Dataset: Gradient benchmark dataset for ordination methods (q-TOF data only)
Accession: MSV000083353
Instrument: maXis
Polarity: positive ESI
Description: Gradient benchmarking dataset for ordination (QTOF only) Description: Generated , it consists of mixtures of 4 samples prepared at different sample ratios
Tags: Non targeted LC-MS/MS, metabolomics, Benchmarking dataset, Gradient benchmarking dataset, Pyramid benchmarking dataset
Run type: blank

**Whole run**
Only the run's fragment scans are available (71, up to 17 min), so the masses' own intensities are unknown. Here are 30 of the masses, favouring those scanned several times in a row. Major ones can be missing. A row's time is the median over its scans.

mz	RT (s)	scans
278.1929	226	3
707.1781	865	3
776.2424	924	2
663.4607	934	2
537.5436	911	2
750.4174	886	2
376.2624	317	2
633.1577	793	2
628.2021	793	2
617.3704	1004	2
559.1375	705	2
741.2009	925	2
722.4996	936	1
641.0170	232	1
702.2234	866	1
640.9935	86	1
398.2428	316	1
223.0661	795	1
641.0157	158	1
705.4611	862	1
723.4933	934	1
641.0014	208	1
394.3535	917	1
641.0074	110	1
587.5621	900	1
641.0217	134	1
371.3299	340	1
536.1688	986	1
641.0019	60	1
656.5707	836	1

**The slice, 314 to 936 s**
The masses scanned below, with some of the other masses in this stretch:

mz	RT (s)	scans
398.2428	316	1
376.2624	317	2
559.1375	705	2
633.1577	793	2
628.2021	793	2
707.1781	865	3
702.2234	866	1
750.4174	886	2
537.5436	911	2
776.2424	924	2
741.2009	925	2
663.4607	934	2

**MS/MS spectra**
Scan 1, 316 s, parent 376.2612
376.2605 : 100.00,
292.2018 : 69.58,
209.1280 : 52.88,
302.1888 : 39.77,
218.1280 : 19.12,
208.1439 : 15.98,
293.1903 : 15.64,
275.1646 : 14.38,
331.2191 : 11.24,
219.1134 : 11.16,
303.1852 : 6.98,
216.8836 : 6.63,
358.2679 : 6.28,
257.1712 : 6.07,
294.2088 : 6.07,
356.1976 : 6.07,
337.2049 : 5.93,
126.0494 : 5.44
Tentatively CC(C)(C)C(=O)Nc1cc(NC(=O)C(C)(C)C)cc(NC(=O)C(C)(C)C)c1 (C21H33N3O3, [M+H]+).
Possible structures for C21H33N3O3 [M+H]+ (probability):
- CC(C)(C)C(=O)Nc1cc(NC(=O)C(C)(C)C)cc(NC(=O)C(C)(C)C)c1 (0.63)
- N-[3,5-bis(2-methylbutanoylamino)phenyl]-2-methylbutanamide, CCC(C)C(=O)Nc1cc(NC(=O)C(C)CC)cc(NC(=O)C(C)CC)c1 (0.04)
- something else (0.33)
Assigned peaks:
- 376.2605 = precursor
- 302.1888 = C17H24N3O2+ loss of C4H10O
- 292.2018 = C16H26N3O2+ loss of C5H8O
- 275.1646 = C17H23O3+ loss of C4H11N3
- 219.1134 = C12H15N2O2+ loss of C9H19NO
- 218.1280 = C12H16N3O+ loss of C9H18O2
- 209.1280 = C11H17N2O2+ loss of C10H17NO
- 208.1439 = C11H18N3O+ loss of C10H16O2

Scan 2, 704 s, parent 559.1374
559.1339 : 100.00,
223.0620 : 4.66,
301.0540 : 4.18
Likely siloxane background ion.

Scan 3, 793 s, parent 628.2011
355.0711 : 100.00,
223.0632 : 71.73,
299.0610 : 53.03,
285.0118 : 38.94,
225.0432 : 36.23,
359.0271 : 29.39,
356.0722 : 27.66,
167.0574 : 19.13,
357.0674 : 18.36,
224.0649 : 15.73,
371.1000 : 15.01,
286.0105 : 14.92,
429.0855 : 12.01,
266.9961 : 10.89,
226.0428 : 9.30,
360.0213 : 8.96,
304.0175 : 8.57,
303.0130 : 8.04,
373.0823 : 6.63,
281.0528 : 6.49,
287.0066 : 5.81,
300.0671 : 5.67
Likely siloxane background ion.

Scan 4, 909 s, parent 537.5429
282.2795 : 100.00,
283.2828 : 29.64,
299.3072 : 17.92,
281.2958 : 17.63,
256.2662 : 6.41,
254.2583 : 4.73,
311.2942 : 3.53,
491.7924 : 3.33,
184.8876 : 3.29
[M+H]+ of C34H68N2O2; a weak lead is N-[2-(hexadecanoylamino)ethyl]hexadecanamide, CCCCCCCCCCCCCCCC(=O)NCCNC(=O)CCCCCCCCCCCCCCC or something close to it. Likely class: Fatty Acyls.
Possible structures for C34H68N2O2 [M+H]+ (probability):
- N-[2-(hexadecanoylamino)ethyl]hexadecanamide, CCCCCCCCCCCCCCCC(=O)NCCNC(=O)CCCCCCCCCCCCCCC (0.39)
- something else (0.61)
Assigned peaks:
- 299.3072 = C18H39N2O+
- 282.2795 = C18H36NO+
- 281.2958 = C18H37N2+
- 256.2662 = C16H34NO+

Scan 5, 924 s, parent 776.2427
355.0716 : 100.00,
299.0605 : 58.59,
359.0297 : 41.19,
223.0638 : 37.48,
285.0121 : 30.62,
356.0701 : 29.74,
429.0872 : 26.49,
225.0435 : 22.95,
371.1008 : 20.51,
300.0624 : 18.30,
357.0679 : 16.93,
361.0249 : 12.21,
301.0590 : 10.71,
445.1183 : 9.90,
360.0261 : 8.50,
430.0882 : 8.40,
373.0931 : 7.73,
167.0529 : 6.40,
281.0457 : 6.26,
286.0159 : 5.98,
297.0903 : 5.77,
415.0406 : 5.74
Likely siloxane background ion.

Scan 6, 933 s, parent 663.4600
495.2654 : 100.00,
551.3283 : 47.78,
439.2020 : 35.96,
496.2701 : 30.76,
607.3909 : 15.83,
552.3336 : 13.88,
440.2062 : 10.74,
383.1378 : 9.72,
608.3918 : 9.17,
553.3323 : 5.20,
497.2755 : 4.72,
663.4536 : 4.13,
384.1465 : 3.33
[M+H]+ of C42H63O4P, probably Tris(2,4-di-tert-butylphenyl)phosphate, CC(C)(C)c1ccc(OP(=O)(Oc2ccc(C(C)(C)C)cc2C(C)(C)C)Oc2ccc(C(C)(C)C)cc2C(C)(C)C)c(C(C)(C)C)c1. Likely class: Organic phosphoric acids and derivatives.
Possible structures for C42H63O4P [M+H]+ (probability):
- Tris(2,4-di-tert-butylphenyl)phosphate, CC(C)(C)c1ccc(OP(=O)(Oc2ccc(C(C)(C)C)cc2C(C)(C)C)Oc2ccc(C(C)(C)C)cc2C(C)(C)C)c(C(C)(C)C)c1 (0.84)
- something else (0.16)
Assigned peaks:
- 663.4536 = precursor
- 607.3909 = C38H56O4P+ loss of C4H8
- 551.3283 = C34H48O4P+ loss of C8H16
- 495.2654 = C30H40O4P+ loss of C12H24
- 439.2020 = C26H32O4P+
- 383.1378 = C22H24O4P+

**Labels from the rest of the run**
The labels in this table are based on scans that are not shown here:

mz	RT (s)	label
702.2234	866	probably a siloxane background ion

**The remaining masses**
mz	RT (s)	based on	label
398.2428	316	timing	probably [M+Na]+ of the molecule that gives 376.2624 (C21H33N3O3), usually a lab contaminant
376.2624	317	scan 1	tentatively CC(C)(C)C(=O)Nc1cc(NC(=O)C(C)(C)C)cc(NC(=O)C(C)(C)C)c1, C21H33N3O3 [M+H]+, usually a lab contaminant
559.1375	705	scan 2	probably a siloxane background ion
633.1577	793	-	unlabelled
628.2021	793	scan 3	probably a siloxane background ion
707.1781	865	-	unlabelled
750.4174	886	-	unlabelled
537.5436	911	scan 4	tentatively N-[2-(hexadecanoylamino)ethyl]hexadecanamide or an isomer, C34H68N2O2 [M+H]+, usually a lab contaminant
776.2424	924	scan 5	probably a siloxane background ion
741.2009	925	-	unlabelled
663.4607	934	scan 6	likely Tris(2,4-di-tert-butylphenyl)phosphate, C42H63O4P [M+H]+, usually a lab contaminant

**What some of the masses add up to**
- At 317 s, 2 masses probably come from one molecule, tentatively CC(C)(C)C(=O)Nc1cc(NC(=O)C(C)(C)C)cc(NC(=O)C(C)(C)C)c1 (C21H33N3O3), usually a lab contaminant: 376.2624 [M+H]+ and 398.2428 [M+Na]+.